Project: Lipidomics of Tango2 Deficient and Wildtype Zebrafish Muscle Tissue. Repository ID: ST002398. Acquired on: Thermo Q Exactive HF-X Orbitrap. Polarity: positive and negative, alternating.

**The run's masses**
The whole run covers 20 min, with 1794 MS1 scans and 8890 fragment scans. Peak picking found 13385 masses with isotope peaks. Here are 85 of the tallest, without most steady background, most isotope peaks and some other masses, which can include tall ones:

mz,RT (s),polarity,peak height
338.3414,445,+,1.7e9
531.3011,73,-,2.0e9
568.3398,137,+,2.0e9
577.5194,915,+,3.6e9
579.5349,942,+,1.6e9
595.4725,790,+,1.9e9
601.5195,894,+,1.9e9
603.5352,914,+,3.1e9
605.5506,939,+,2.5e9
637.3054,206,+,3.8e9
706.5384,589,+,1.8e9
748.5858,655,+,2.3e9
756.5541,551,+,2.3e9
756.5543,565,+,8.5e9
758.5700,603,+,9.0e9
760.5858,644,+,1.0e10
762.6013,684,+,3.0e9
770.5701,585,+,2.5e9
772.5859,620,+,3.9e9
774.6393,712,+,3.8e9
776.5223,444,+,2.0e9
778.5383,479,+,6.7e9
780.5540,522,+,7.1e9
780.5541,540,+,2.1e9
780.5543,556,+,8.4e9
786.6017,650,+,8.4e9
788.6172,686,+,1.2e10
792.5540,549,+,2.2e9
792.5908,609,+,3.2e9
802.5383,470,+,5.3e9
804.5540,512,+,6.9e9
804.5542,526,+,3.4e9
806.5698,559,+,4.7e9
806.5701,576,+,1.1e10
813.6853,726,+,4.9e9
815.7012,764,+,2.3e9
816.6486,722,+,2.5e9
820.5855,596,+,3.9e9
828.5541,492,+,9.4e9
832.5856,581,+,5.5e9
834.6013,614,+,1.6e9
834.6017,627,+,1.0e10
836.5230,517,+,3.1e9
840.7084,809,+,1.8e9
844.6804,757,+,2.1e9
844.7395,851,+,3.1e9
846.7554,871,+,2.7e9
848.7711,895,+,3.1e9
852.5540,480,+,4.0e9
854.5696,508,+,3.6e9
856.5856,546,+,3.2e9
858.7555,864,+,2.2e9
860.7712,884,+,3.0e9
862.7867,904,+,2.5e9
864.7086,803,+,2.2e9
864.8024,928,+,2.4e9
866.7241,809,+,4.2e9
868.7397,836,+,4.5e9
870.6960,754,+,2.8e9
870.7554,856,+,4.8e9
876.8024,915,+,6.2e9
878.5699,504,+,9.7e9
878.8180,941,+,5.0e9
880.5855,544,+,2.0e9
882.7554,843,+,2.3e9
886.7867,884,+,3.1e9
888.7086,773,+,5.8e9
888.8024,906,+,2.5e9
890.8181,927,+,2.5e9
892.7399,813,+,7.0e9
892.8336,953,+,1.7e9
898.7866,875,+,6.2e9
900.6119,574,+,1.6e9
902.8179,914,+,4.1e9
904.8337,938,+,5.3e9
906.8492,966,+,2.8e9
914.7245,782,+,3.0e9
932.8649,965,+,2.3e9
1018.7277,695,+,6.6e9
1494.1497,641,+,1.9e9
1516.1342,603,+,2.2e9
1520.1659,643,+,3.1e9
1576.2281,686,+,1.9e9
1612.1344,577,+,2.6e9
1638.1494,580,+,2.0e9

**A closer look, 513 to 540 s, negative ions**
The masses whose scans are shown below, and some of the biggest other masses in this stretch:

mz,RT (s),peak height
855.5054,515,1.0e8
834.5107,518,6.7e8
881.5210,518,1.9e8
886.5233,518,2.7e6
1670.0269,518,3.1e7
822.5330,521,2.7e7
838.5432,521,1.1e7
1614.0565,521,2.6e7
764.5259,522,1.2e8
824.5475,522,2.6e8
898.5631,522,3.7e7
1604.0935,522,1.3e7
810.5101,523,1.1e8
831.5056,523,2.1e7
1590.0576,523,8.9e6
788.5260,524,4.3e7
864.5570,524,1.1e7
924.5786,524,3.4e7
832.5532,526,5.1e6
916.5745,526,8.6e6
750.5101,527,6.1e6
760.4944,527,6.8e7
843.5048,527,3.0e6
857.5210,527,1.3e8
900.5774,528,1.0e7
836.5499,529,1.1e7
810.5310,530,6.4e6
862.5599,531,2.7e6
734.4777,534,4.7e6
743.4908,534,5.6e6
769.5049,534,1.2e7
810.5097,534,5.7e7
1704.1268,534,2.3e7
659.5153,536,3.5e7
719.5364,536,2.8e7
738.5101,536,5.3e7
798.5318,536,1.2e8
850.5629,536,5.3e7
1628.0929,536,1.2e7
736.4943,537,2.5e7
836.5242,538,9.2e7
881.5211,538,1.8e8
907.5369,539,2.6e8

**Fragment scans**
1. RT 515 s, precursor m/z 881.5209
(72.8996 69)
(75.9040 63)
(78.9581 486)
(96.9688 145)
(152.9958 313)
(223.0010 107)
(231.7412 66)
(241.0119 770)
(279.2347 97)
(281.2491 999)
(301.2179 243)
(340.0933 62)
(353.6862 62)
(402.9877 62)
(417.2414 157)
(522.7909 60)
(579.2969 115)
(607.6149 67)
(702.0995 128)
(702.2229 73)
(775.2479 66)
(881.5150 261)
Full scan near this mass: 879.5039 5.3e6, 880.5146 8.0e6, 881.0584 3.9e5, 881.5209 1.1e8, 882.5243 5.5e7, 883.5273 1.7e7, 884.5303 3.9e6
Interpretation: [M-H]- of PI 18:1_20:5, C47H79O13P (rule-based lipid annotation).

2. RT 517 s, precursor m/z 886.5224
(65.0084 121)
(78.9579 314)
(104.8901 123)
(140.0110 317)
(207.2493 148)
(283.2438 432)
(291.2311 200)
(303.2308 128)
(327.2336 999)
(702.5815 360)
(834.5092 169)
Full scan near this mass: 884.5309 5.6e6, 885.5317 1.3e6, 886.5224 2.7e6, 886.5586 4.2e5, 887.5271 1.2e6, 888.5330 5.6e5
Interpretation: Lipid PE O-40:8 (C45H76NO7P, [M+CF3COO]-); chains and positions are not fixed. This ion alone may not settle the call. (p = 0.93)

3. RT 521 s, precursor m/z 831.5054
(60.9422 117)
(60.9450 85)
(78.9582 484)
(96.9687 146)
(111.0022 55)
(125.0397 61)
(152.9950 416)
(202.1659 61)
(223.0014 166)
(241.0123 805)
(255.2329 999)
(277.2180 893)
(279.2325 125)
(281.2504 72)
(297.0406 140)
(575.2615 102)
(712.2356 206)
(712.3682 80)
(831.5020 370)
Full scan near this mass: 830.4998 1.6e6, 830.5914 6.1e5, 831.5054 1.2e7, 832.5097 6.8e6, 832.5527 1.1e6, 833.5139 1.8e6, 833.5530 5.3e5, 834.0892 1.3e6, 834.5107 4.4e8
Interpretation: The fragments point to phosphatidylinositol: PI 16:0_18:3, C43H77O13P, [M-H]-. Chain lengths come from the fragments; sn-positions and double-bond positions are open.

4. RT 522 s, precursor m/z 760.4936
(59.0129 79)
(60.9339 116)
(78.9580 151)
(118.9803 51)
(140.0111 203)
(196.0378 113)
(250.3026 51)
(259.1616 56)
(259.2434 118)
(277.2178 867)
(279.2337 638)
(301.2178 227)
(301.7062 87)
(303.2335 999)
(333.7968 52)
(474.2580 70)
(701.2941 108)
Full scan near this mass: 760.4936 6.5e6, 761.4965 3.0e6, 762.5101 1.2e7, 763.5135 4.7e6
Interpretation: Fragments are those of a phosphatidylethanolamine. Mass fits PE 18:3_20:4, C43H72NO8P, as [M-H]-. Double-bond positions are not determined.

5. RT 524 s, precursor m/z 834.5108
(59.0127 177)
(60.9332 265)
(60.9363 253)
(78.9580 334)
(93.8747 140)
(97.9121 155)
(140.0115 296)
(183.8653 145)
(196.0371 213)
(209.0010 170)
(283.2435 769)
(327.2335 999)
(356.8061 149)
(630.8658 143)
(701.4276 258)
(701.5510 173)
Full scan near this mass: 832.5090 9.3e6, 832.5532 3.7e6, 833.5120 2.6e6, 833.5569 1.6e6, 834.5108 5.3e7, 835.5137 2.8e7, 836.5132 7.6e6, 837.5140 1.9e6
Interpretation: Fragments are those of a phosphatidylethanolamine. Mass fits PE 22:6_22:6, C49H74NO8P, as [M-H]-.

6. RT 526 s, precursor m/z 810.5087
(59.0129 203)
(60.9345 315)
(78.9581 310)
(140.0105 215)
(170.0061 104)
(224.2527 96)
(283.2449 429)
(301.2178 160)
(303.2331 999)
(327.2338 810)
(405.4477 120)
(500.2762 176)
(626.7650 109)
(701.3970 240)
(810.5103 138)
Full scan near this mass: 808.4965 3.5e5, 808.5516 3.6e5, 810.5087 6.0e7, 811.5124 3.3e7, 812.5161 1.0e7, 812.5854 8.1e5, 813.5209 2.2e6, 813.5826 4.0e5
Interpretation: Likely formula C47H74NO8P ([M-H]-, ion C47H73NO8P-). (p = 0.96)

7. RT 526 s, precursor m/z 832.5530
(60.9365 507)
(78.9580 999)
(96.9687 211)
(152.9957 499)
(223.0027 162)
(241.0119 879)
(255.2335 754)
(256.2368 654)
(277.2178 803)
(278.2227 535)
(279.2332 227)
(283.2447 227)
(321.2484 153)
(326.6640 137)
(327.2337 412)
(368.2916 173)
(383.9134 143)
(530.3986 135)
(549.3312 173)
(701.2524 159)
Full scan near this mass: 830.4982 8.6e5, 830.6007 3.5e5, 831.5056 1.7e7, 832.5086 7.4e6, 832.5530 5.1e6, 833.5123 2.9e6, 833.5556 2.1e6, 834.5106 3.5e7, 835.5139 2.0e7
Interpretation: Ion formula probably C47H79NO9P-. This ion alone may not settle the call. The spectrum may be mixed.

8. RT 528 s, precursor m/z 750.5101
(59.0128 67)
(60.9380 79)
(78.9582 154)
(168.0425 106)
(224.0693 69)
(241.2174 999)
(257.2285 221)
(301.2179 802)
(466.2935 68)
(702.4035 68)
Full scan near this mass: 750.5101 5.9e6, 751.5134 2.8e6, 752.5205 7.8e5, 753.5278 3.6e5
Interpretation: Likely formula C42H74NO8P ([M-H]-, ion C42H73NO8P-). (p = 0.98). Class: Glycerophospholipids.
Ranked candidates for C42H74NO8P [M-H]-:
  PE-NMe2(15:0/20:5(5Z,8Z,11Z,14Z,17Z)), CCC=CCC=CCC=CCC=CCC=CCCCC(=O)OC(COC(=O)CCCCCCCCCCCCCC)COP(=O)(O)OCCN(C)C 24%
  PE-NMe2(20:5(5Z,8Z,11Z,14Z,17Z)/15:0), CCC=CCC=CCC=CCC=CCC=CCCCC(=O)OCC(COP(=O)(O)OCCN(C)C)OC(=O)CCCCCCCCCCCCCC 23%
  other 53%

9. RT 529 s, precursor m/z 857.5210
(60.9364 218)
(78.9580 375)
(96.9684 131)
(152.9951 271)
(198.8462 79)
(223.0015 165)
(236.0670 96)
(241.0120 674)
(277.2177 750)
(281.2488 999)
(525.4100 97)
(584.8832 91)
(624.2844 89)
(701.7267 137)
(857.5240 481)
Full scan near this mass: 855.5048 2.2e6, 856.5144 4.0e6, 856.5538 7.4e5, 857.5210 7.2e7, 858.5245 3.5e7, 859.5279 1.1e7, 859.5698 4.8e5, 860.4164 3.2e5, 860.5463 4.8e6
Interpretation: [M-H]- of PI 18:1_18:3, C45H79O13P (rule-based lipid annotation).

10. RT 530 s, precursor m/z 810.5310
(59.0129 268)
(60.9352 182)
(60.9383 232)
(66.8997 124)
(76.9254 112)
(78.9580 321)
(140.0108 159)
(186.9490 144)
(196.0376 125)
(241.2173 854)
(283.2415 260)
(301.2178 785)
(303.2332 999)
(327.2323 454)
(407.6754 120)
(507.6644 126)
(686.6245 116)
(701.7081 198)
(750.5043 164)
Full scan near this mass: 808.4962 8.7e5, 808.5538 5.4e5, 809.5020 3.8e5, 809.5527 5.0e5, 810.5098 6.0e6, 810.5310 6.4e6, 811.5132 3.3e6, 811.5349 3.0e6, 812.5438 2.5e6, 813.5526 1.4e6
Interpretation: Ion formula probably C44H77NO10P-. This ion alone may not settle the call.

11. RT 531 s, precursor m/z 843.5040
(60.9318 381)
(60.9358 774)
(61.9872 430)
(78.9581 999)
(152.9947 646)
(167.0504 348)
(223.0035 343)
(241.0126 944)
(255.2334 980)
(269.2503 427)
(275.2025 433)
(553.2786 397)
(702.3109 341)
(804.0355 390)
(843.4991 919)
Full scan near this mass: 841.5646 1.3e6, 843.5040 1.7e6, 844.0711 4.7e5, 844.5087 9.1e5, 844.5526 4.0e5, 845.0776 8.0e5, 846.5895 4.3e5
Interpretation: Level 3: PI 17:0_18:4 | C44H77O13P | [M-H]-.

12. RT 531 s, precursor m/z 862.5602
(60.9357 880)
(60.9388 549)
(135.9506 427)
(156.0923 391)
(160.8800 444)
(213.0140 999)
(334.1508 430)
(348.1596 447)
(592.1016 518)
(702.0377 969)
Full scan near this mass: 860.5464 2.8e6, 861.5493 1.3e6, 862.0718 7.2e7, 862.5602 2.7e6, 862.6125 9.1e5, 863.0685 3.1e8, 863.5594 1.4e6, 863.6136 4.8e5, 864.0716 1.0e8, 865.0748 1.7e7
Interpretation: Ion formula probably C48H81NO10P-. Much of the strong signal is not assigned to this ion. The spectrum may be mixed.

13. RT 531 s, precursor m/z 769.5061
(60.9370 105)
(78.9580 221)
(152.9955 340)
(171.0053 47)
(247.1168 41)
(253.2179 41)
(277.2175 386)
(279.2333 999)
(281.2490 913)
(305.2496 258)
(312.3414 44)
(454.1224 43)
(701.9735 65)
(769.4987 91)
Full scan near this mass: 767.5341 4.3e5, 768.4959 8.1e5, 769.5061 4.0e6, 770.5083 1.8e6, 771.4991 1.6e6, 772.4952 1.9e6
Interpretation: Level 3: PG 36:4 | C42H75O10P | [M-H]-.

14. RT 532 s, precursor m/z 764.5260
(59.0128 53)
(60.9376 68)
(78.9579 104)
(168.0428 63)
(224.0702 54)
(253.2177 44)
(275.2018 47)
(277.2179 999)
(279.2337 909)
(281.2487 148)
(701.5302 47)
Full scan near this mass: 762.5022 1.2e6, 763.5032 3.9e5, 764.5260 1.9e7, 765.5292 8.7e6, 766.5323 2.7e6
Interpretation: Likely formula C43H76NO8P ([M-H]-, ion C43H75NO8P-). (p = 0.93) Class: Glycerophospholipids.

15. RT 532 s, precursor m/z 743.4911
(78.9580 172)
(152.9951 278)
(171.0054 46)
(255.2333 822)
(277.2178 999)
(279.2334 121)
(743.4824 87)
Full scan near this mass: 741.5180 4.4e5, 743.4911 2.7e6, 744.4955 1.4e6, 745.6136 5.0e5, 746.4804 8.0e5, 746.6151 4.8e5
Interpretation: Level 3: PG 16:0_18:3 | C40H73O10P | [M-H]-.

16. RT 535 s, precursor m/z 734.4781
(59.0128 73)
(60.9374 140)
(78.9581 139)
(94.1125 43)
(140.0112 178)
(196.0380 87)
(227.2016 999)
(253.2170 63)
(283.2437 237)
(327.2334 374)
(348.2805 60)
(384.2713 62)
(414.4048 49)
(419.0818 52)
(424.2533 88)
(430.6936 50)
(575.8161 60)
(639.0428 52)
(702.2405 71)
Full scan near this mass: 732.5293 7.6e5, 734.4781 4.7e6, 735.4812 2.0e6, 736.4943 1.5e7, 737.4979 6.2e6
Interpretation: phosphatidylethanolamine; PE 14:0_22:6; C41H70NO8P; [M-H]-.

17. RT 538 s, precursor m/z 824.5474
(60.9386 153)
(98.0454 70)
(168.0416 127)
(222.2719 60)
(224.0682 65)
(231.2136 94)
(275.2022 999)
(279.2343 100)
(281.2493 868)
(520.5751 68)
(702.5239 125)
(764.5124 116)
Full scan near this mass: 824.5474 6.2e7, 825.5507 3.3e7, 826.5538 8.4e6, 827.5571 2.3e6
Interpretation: Likely formula C44H78NO8P ([M+HCOO]-, ion C45H79NO10P-). (p = 0.72)

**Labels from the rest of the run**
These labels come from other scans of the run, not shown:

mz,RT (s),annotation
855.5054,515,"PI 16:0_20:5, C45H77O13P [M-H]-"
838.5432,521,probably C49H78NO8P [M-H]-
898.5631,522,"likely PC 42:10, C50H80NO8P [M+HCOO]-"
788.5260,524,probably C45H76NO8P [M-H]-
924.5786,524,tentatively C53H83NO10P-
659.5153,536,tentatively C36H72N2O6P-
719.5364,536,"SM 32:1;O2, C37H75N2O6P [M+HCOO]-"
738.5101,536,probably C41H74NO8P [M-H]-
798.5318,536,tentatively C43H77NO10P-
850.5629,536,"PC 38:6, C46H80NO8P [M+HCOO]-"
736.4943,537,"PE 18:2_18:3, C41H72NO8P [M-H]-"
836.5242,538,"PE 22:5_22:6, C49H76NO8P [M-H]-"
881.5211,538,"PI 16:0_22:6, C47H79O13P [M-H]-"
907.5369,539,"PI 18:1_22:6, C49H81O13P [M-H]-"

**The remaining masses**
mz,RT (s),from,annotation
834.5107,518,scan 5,"PE 22:6_22:6, C49H74NO8P [M-H]-"
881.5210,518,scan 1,"PI 18:1_20:5, C47H79O13P [M-H]-"
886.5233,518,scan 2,"likely PE O-40:8, C45H76NO7P [M+CF3COO]-"
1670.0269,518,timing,probably [2M-H]- of the molecule that gives 834.5107 (PE 22:6_22:6)
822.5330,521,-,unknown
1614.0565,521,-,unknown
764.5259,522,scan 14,probably C43H76NO8P [M-H]-
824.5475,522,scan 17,probably C44H78NO8P [M+HCOO]-
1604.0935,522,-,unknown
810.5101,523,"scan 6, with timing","probably C47H74NO8P [M-H]-, though it may just be [M+Na-2H]- of the molecule that gives 788.5260 (C45H76NO8P)"
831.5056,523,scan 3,"PI 16:0_18:3, C43H77O13P [M-H]-"
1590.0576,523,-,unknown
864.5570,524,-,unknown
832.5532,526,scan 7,tentatively C47H79NO9P- (the spectrum may be mixed)
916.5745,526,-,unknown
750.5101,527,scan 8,probably C42H74NO8P [M-H]-
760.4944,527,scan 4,"PE 18:3_20:4, C43H72NO8P [M-H]-"
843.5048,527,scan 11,"PI 17:0_18:4, C44H77O13P [M-H]-"
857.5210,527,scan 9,"PI 18:1_18:3, C45H79O13P [M-H]-"
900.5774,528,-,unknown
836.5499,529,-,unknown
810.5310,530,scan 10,tentatively C44H77NO10P-
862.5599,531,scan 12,tentatively C48H81NO10P- (the spectrum may be mixed)
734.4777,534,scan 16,"PE 14:0_22:6, C41H70NO8P [M-H]-"
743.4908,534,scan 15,"PG 16:0_18:3 or its isomer BMP, C40H73O10P [M-H]-"
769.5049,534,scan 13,"PG 36:4 or its isomer BMP, C42H75O10P [M-H]-"
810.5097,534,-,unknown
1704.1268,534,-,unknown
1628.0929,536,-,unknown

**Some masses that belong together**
- At 518 s, 2 masses probably come from one molecule, PE 22:6_22:6 (C49H74NO8P): 834.5107 [M-H]- and 1670.0269 [2M-H]-.